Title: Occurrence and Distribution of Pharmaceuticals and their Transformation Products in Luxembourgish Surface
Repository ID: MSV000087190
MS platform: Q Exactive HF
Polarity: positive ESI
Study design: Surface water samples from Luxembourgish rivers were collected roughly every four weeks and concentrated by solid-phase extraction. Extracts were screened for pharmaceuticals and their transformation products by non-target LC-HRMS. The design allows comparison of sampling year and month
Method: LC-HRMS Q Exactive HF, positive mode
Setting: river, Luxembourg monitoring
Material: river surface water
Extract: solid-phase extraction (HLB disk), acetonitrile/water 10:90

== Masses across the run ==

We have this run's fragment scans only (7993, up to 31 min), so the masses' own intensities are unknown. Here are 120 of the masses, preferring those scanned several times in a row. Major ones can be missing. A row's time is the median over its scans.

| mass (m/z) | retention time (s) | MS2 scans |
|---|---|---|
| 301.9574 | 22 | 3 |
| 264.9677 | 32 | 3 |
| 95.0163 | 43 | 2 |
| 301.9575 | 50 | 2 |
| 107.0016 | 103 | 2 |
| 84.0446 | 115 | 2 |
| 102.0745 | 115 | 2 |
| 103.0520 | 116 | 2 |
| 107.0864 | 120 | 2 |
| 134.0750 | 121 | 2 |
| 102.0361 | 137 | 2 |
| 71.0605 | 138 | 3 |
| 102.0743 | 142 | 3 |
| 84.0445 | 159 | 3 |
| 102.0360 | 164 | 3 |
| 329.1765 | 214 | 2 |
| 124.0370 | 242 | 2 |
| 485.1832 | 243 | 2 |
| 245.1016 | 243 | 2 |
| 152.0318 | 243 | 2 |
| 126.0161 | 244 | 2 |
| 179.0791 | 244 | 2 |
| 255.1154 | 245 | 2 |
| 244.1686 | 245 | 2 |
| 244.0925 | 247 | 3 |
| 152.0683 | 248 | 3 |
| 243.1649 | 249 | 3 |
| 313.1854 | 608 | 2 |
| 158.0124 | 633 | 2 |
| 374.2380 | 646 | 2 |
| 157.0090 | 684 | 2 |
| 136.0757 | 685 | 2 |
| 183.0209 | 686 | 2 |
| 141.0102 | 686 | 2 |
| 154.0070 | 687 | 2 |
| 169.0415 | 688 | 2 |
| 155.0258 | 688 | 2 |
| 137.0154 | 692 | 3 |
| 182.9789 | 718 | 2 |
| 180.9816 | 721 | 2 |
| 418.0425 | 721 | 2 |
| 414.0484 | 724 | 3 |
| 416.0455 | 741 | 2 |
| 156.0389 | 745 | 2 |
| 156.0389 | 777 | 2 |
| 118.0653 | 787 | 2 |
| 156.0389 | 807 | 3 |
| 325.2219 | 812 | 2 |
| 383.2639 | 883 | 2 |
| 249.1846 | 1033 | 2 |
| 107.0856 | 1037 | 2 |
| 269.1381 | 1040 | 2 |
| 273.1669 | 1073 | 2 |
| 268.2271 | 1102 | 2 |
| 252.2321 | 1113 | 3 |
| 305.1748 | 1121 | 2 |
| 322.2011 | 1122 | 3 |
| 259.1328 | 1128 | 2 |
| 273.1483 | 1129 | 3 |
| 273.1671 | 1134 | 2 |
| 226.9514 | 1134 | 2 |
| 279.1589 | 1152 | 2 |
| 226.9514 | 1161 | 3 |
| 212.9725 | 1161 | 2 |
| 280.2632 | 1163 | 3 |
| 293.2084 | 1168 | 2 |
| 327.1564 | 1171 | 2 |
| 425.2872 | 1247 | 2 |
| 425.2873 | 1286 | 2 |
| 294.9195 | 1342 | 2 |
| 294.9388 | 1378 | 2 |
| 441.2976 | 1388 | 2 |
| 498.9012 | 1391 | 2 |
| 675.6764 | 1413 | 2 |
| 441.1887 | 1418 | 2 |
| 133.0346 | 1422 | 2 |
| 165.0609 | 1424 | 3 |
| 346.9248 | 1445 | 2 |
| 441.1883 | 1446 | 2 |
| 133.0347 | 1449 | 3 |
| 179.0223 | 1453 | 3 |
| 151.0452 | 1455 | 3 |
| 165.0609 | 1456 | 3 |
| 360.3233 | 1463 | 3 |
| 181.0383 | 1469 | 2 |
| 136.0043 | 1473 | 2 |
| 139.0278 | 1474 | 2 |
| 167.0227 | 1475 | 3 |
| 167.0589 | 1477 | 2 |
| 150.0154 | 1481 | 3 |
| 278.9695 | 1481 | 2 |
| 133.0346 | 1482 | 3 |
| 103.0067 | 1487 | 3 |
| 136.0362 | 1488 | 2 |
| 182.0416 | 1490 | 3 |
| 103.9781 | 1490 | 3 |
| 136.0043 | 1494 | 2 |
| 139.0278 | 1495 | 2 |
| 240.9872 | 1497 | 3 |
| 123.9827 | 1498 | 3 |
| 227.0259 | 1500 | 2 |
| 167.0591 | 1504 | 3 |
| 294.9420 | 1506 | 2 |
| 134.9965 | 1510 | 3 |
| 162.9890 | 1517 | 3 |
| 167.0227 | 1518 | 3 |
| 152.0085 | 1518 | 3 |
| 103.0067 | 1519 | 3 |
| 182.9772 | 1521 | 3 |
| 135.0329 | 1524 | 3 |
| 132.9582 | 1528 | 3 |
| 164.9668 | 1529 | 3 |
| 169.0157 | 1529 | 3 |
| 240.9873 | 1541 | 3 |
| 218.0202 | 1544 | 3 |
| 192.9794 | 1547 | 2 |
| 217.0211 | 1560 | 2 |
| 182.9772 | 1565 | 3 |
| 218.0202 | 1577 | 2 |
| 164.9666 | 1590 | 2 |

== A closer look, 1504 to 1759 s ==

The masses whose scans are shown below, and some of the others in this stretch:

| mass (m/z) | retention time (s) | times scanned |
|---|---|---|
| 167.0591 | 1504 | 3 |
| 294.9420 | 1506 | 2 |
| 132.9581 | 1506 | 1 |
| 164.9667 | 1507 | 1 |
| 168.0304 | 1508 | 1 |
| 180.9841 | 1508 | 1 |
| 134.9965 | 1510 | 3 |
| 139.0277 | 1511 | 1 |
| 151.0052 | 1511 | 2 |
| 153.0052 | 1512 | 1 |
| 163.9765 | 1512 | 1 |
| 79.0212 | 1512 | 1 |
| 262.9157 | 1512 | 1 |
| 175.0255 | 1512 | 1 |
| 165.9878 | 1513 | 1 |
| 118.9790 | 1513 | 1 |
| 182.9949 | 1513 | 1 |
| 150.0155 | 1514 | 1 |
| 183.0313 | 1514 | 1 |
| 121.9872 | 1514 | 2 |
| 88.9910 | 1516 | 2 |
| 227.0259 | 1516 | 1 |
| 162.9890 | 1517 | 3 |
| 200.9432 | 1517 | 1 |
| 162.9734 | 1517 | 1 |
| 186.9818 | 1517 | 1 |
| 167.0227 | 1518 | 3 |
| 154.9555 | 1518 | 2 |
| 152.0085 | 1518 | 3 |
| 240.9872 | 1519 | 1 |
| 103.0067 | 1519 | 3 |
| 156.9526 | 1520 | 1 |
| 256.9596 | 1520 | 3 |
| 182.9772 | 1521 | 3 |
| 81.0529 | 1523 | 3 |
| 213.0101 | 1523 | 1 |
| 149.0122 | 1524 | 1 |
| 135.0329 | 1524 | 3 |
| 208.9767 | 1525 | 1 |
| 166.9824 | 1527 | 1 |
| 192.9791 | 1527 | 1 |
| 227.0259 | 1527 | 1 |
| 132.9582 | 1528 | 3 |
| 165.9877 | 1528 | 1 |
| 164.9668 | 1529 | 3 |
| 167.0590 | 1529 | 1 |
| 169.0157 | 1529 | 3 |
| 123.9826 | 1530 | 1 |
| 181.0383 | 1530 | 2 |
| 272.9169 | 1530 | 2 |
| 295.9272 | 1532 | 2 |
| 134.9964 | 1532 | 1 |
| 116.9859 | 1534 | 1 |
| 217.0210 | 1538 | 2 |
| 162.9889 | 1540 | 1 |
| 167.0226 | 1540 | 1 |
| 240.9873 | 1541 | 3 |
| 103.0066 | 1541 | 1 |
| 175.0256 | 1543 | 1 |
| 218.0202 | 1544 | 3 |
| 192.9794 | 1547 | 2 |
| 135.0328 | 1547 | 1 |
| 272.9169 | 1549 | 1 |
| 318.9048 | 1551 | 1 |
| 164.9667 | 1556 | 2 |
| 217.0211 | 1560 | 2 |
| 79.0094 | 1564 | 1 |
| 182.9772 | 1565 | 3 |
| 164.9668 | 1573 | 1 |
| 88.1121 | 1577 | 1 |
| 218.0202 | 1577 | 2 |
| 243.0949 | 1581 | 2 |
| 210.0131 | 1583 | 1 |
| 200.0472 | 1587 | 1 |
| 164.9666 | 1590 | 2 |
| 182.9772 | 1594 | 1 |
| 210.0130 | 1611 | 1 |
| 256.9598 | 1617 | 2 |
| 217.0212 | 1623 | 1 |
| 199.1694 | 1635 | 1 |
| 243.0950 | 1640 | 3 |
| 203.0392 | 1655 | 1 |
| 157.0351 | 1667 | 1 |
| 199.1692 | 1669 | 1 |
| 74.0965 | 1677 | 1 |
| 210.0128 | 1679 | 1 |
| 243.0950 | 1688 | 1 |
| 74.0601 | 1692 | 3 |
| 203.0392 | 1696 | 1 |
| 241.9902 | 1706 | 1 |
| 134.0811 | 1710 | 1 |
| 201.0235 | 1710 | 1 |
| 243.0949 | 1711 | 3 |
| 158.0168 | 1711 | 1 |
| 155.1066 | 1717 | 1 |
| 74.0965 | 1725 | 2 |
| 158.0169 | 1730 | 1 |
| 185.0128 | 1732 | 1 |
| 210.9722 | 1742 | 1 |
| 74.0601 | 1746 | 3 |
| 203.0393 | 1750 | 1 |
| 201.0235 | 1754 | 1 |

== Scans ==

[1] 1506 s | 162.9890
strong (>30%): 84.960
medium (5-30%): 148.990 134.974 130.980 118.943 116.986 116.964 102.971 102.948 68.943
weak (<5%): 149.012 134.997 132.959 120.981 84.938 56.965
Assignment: Likely inorganic or metal-containing ion.

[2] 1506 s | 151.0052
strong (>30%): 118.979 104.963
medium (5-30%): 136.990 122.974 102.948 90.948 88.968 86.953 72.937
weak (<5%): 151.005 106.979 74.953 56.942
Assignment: Likely inorganic or metal-containing ion.

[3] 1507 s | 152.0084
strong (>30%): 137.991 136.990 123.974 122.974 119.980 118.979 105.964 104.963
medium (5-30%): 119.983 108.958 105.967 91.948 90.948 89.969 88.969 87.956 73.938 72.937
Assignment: Likely inorganic or metal-containing ion.

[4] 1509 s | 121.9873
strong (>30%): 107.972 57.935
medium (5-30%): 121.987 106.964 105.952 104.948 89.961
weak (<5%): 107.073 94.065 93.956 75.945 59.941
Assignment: Likely inorganic or metal-containing ion.

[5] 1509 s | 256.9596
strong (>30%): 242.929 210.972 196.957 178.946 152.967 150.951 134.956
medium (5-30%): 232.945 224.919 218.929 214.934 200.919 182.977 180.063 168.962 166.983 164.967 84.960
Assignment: Likely inorganic or metal-containing ion.

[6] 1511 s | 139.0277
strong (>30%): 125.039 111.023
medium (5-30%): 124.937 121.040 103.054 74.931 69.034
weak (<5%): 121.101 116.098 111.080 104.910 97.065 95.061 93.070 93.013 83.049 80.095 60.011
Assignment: Small ions: 69.034 C4H5O+.

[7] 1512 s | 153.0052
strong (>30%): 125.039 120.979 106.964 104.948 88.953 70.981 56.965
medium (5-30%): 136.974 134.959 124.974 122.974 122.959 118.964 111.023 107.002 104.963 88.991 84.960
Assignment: Likely inorganic or metal-containing ion.

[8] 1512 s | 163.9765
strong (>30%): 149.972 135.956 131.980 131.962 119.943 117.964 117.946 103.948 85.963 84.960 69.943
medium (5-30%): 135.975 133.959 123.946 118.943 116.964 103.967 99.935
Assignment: Likely inorganic or metal-containing ion.

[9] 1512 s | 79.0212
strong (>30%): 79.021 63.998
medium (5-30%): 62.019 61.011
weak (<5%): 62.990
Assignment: C2H6OS, seen as [M+H]+; assigned to Dimethyl sulfoxide, C[S+](C)[O-].
Fragment ions:
  61.011 C2H5S+ (loss of H2O)
  79.021 C2H7OS+ precursor
Possible structures for C2H6OS [M+H]+ (probability):
  Dimethyl sulfoxide, C[S+](C)[O-]: 90%
  not listed: 10%

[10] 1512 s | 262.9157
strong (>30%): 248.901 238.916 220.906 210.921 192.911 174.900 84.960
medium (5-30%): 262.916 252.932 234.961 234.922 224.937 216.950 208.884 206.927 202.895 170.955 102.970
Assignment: Likely inorganic or metal-containing ion.

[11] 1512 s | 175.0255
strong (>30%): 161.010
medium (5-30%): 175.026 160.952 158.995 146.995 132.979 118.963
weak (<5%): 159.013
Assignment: Probably not a sample metabolite as such: calcium adduct ion, CaC3H12O4Na+.

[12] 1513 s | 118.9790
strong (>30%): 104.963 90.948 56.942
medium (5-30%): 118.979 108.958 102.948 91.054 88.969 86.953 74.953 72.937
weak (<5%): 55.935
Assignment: Likely inorganic or metal-containing ion.

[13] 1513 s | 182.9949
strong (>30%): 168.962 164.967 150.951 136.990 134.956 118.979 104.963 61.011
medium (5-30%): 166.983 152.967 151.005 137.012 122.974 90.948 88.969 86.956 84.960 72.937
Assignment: Likely inorganic or metal-containing ion.

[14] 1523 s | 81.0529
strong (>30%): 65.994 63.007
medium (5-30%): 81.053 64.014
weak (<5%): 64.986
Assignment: Tentative composition C5H6N+. The selected precursor is its M+1 isotope peak.

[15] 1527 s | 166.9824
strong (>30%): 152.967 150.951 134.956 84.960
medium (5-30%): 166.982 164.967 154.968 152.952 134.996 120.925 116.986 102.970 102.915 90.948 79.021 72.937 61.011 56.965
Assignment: Likely inorganic or metal-containing ion.

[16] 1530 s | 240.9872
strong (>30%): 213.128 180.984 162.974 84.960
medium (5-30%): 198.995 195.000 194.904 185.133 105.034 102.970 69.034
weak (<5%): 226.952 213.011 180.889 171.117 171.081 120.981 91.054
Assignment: Likely inorganic or metal-containing ion.

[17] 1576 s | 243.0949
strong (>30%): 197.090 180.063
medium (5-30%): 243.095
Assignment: Tentatively N(6)-trifluoroacetyl-lysine, NC(CCCCNC(=O)C(F)(F)F)C(=O)O (C8H13F3N2O3, [M+H]+). Class: Carboxylic acids and derivatives.
Fragment ions:
  180.063 C7H9F3NO+ (loss of CH5NO2)
  197.090 C7H12F3N2O+ (loss of CH2O2)
  243.095 C8H14F3N2O3+ precursor
Possible structures for C8H13F3N2O3 [M+H]+ (probability):
  N(6)-trifluoroacetyl-lysine, NC(CCCCNC(=O)C(F)(F)F)C(=O)O: 64%
  not listed: 36%

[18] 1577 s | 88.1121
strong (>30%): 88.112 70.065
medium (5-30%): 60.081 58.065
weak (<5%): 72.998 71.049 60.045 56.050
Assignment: Ion C5H14N+, likely [M+H]+ of C5H13N; structure open.

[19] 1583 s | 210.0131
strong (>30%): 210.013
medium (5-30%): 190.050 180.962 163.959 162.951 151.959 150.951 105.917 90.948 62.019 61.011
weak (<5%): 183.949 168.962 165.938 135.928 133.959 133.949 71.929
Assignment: Likely inorganic or metal-containing ion.

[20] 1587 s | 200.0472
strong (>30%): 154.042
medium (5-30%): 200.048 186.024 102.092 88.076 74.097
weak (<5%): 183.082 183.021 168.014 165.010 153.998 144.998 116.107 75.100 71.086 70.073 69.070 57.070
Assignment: Tentatively Fenclonine, NC(Cc1ccc(Cl)cc1)C(=O)O (C9H10ClNO2, [M+H]+).
Fragment ions:
  154.042 C8H9ClN+ (loss of CH2O2)
  165.010 C9H6ClO+ (loss of H2O + NH3)
  200.048 C9H11ClNO2+ precursor
Possible structures for C9H10ClNO2 [M+H]+ (probability):
  Fenclonine, NC(Cc1ccc(Cl)cc1)C(=O)O: 58%
  2-Chloro-phenylalanine, NC(Cc1ccccc1Cl)C(=O)O: 19%
  3-chloro-phenylalanine, NC(Cc1cccc(Cl)c1)C(=O)O: 11%
  not listed: 12%

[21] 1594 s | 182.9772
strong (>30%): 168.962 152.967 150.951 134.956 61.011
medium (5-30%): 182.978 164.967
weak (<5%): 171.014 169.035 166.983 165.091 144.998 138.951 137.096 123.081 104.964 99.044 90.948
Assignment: Likely inorganic or metal-containing ion.

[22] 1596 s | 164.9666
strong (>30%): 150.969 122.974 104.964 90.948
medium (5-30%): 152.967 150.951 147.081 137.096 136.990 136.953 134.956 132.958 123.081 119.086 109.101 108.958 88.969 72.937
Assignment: Likely inorganic or metal-containing ion.

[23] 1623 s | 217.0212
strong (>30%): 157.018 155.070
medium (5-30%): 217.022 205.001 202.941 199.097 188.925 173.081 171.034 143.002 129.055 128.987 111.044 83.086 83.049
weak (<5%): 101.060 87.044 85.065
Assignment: Unknown.

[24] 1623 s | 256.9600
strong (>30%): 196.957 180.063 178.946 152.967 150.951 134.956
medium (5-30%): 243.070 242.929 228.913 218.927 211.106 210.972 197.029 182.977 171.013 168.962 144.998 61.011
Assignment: Likely inorganic or metal-containing ion.

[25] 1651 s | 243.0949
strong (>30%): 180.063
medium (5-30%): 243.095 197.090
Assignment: Tentatively N(6)-trifluoroacetyl-lysine, NC(CCCCNC(=O)C(F)(F)F)C(=O)O (C8H13F3N2O3, [M+H]+).
Fragment ions:
  180.063 C7H9F3NO+ (loss of CH5NO2)
  197.090 C7H12F3N2O+ (loss of CH2O2)
  243.095 C8H14F3N2O3+ precursor
Possible structures for C8H13F3N2O3 [M+H]+ (probability):
  N(6)-trifluoroacetyl-lysine, NC(CCCCNC(=O)C(F)(F)F)C(=O)O: 64%
  not listed: 36%

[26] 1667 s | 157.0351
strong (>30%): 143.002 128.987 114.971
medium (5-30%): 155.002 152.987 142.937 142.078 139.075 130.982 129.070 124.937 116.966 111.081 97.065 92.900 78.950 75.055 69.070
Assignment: Tentative composition C4H13O2S2+. Another ion of the same compound would help confirm this.

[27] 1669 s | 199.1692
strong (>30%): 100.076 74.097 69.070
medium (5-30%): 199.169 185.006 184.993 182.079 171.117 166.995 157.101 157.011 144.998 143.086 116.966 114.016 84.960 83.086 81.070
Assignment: Tentative composition C12H23O2+. Some main peaks are unassigned, so the spectrum may be mixed.

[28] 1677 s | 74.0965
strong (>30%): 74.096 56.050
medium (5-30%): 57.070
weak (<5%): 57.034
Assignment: Tentative composition C4H12N+. Possibly formed in the source.

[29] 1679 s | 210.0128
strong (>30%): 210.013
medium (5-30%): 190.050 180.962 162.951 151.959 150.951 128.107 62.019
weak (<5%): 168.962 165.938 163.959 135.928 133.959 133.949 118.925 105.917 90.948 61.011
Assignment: Likely inorganic or metal-containing ion.

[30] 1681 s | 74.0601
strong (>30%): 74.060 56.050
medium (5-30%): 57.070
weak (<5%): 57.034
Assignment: Ion C3H8NO+, likely [M+H]+ of C3H7NO; structure open.
Fragment ions:
  56.050 C3H6N+ (loss of H2O)
  74.060 C3H8NO+ precursor
Possible structures for C3H7NO [M+H]+ (probability):
  Aminoacetone, CC(=O)CN: 32%
  not listed: 68%

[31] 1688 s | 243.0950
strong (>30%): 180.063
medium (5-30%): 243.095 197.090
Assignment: Tentatively N(6)-trifluoroacetyl-lysine, NC(CCCCNC(=O)C(F)(F)F)C(=O)O (C8H13F3N2O3, [M+H]+). Class: Carboxylic acids and derivatives.
Fragment ions:
  180.063 C7H9F3NO+ (loss of CH5NO2)
  197.090 C7H12F3N2O+ (loss of CH2O2)
  243.095 C8H14F3N2O3+ precursor
Possible structures for C8H13F3N2O3 [M+H]+ (probability):
  N(6)-trifluoroacetyl-lysine, NC(CCCCNC(=O)C(F)(F)F)C(=O)O: 64%
  not listed: 36%

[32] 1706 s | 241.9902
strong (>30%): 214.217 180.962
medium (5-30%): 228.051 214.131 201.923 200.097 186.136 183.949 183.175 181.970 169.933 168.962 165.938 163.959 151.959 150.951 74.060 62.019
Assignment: Likely inorganic or metal-containing ion.

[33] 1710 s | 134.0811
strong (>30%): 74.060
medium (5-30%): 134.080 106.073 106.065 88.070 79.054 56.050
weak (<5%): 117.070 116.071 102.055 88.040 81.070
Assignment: Neutral losses: C2H4O2 to 74.060. Formula candidates: C5H12NO3+ 0.94. If C5H12NO3+: assigned product ions: 116.071 C5H10NO2+, 102.055 C4H8NO2+, 74.060 C3H8NO+, 56.050 C3H6N+.

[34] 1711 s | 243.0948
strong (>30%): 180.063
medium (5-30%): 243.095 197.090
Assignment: Tentatively N(6)-trifluoroacetyl-lysine, NC(CCCCNC(=O)C(F)(F)F)C(=O)O (C8H13F3N2O3, [M+H]+). Class: Carboxylic acids and derivatives.
Fragment ions:
  180.063 C7H9F3NO+ (loss of CH5NO2)
  197.090 C7H12F3N2O+ (loss of CH2O2)
  243.095 C8H14F3N2O3+ precursor
Possible structures for C8H13F3N2O3 [M+H]+ (probability):
  N(6)-trifluoroacetyl-lysine, NC(CCCCNC(=O)C(F)(F)F)C(=O)O: 64%
  not listed: 36%

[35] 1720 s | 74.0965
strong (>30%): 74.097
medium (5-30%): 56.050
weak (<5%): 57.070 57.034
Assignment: Tentative composition C4H12N+.

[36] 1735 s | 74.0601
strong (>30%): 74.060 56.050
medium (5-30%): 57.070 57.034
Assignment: Ion C3H8NO+, likely [M+H]+ of C3H7NO; structure open.
Fragment ions:
  56.050 C3H6N+ (loss of H2O)
  57.034 C3H5O+ (loss of NH3)
  74.060 C3H8NO+ precursor
Possible structures for C3H7NO [M+H]+ (probability):
  Aminoacetone, CC(=O)CN: 32%
  not listed: 68%

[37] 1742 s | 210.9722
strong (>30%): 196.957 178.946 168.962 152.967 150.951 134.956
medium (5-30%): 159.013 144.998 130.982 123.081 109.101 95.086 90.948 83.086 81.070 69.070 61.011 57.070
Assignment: Likely inorganic or metal-containing ion.

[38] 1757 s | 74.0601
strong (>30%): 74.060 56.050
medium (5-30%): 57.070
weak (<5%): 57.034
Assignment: Ion C3H8NO+, likely [M+H]+ of C3H7NO; structure open.
Fragment ions:
  56.050 C3H6N+ (loss of H2O)
  57.034 C3H5O+ (loss of NH3)
  74.060 C3H8NO+ precursor
Possible structures for C3H7NO [M+H]+ (probability):
  Aminoacetone, CC(=O)CN: 32%
  not listed: 68%

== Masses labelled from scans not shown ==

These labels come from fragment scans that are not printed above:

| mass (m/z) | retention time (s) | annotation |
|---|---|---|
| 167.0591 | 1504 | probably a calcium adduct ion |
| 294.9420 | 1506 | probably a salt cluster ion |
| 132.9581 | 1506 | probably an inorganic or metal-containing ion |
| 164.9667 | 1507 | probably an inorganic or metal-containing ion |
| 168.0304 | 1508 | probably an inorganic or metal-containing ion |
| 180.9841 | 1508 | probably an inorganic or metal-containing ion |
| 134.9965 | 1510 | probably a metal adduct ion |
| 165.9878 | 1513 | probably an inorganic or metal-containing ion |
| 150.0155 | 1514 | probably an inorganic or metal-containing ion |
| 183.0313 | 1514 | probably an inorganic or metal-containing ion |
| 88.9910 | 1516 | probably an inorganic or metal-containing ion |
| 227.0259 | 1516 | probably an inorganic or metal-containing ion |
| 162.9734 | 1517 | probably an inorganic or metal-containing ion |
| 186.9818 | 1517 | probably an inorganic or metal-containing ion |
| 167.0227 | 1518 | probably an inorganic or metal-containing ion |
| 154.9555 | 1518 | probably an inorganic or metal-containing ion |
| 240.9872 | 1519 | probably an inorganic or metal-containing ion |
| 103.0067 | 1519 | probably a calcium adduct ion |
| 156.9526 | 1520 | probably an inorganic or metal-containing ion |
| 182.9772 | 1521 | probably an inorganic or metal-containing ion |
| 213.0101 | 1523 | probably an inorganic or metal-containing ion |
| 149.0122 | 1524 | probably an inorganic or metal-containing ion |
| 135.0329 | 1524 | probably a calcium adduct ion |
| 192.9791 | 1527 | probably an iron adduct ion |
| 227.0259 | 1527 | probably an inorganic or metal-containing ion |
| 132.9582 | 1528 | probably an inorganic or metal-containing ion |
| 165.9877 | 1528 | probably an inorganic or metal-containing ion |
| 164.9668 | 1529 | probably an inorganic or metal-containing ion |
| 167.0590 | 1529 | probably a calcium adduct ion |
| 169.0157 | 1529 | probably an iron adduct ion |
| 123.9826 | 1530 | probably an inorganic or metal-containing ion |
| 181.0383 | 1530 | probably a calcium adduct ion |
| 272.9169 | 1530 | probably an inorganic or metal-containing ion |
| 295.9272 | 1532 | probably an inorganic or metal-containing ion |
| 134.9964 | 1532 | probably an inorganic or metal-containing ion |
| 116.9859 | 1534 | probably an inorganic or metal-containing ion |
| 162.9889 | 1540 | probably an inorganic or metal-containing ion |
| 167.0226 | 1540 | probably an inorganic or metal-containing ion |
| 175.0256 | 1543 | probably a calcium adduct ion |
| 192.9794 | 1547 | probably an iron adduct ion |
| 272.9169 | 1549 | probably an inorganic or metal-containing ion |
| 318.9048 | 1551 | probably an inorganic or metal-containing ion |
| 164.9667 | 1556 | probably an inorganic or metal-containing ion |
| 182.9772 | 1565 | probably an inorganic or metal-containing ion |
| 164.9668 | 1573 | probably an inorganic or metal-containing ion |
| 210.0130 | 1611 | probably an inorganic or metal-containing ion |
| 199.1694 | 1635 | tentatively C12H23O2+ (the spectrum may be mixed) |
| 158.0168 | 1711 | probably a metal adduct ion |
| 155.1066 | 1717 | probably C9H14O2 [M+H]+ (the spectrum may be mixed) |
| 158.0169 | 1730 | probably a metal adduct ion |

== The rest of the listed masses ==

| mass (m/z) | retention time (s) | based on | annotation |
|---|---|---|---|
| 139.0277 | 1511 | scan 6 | unknown |
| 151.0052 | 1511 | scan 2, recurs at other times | probably an inorganic or metal-containing ion (perhaps background, or a peak's tail) |
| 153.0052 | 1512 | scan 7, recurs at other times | probably an inorganic or metal-containing ion (perhaps background, or a peak's tail) |
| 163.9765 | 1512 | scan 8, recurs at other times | probably an inorganic or metal-containing ion (perhaps background, or a peak's tail) |
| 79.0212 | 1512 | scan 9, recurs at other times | Dimethyl sulfoxide, C2H6OS [M+H]+, usually a lab contaminant (perhaps background, or a peak's tail) |
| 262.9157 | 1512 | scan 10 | probably an inorganic or metal-containing ion |
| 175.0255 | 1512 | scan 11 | probably a calcium adduct ion |
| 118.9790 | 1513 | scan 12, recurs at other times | probably an inorganic or metal-containing ion (perhaps background, or a peak's tail) |
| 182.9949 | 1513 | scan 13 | probably an inorganic or metal-containing ion |
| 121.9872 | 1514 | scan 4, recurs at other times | probably an inorganic or metal-containing ion (perhaps background, or a peak's tail) |
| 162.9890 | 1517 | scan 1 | probably an inorganic or metal-containing ion |
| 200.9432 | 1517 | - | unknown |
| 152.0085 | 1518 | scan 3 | probably an inorganic or metal-containing ion |
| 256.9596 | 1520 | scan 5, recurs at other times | probably an inorganic or metal-containing ion (perhaps background, or a peak's tail) |
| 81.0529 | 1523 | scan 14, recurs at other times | perhaps an isotope peak of C5H6N+ (perhaps background, or a peak's tail) |
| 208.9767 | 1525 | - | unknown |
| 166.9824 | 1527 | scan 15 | probably an inorganic or metal-containing ion |
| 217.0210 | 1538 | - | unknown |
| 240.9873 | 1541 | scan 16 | probably an inorganic or metal-containing ion |
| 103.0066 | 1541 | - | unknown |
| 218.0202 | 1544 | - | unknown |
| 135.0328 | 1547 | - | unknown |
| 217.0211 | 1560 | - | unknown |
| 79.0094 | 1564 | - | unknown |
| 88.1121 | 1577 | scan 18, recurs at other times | probably C5H13N [M+H]+ (perhaps background, or a peak's tail) |
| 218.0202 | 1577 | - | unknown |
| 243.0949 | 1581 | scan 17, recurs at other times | tentatively N(6)-trifluoroacetyl-lysine, C8H13F3N2O3 [M+H]+ (perhaps background, or a peak's tail) |
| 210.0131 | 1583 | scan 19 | probably an inorganic or metal-containing ion |
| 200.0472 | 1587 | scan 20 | tentatively Fenclonine, C9H10ClNO2 [M+H]+, often an added standard |
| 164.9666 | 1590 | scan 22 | probably an inorganic or metal-containing ion |
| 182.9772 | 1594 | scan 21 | probably an inorganic or metal-containing ion |
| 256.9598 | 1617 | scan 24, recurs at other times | probably an inorganic or metal-containing ion (perhaps background, or a peak's tail) |
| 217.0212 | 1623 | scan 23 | unknown |
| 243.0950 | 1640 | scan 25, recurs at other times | tentatively N(6)-trifluoroacetyl-lysine, C8H13F3N2O3 [M+H]+ (perhaps background, or a peak's tail) |
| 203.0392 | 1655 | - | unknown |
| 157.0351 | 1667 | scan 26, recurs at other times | tentatively C4H13O2S2+ (perhaps background, or a peak's tail) |
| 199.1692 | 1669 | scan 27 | tentatively C12H23O2+ (the spectrum may be mixed) |
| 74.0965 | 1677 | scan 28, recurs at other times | tentatively C4H12N+ (perhaps background, or a peak's tail) |
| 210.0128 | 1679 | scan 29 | probably an inorganic or metal-containing ion |
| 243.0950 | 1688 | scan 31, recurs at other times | tentatively N(6)-trifluoroacetyl-lysine, C8H13F3N2O3 [M+H]+ (perhaps background, or a peak's tail) |
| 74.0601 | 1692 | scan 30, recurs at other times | probably C3H7NO [M+H]+ (perhaps background, or a peak's tail) |
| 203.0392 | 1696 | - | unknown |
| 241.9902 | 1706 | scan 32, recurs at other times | probably an inorganic or metal-containing ion (perhaps background, or a peak's tail) |
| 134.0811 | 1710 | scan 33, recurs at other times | unknown (perhaps background, or a peak's tail) |
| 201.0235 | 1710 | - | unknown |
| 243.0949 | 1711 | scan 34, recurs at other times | tentatively N(6)-trifluoroacetyl-lysine, C8H13F3N2O3 [M+H]+ (perhaps background, or a peak's tail) |
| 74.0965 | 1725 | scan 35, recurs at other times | tentatively C4H12N+ (perhaps background, or a peak's tail) |
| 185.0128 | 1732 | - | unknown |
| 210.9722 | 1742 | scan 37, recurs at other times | probably an inorganic or metal-containing ion (perhaps background, or a peak's tail) |
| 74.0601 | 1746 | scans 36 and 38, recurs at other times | probably C3H7NO [M+H]+ (perhaps background, or a peak's tail) |
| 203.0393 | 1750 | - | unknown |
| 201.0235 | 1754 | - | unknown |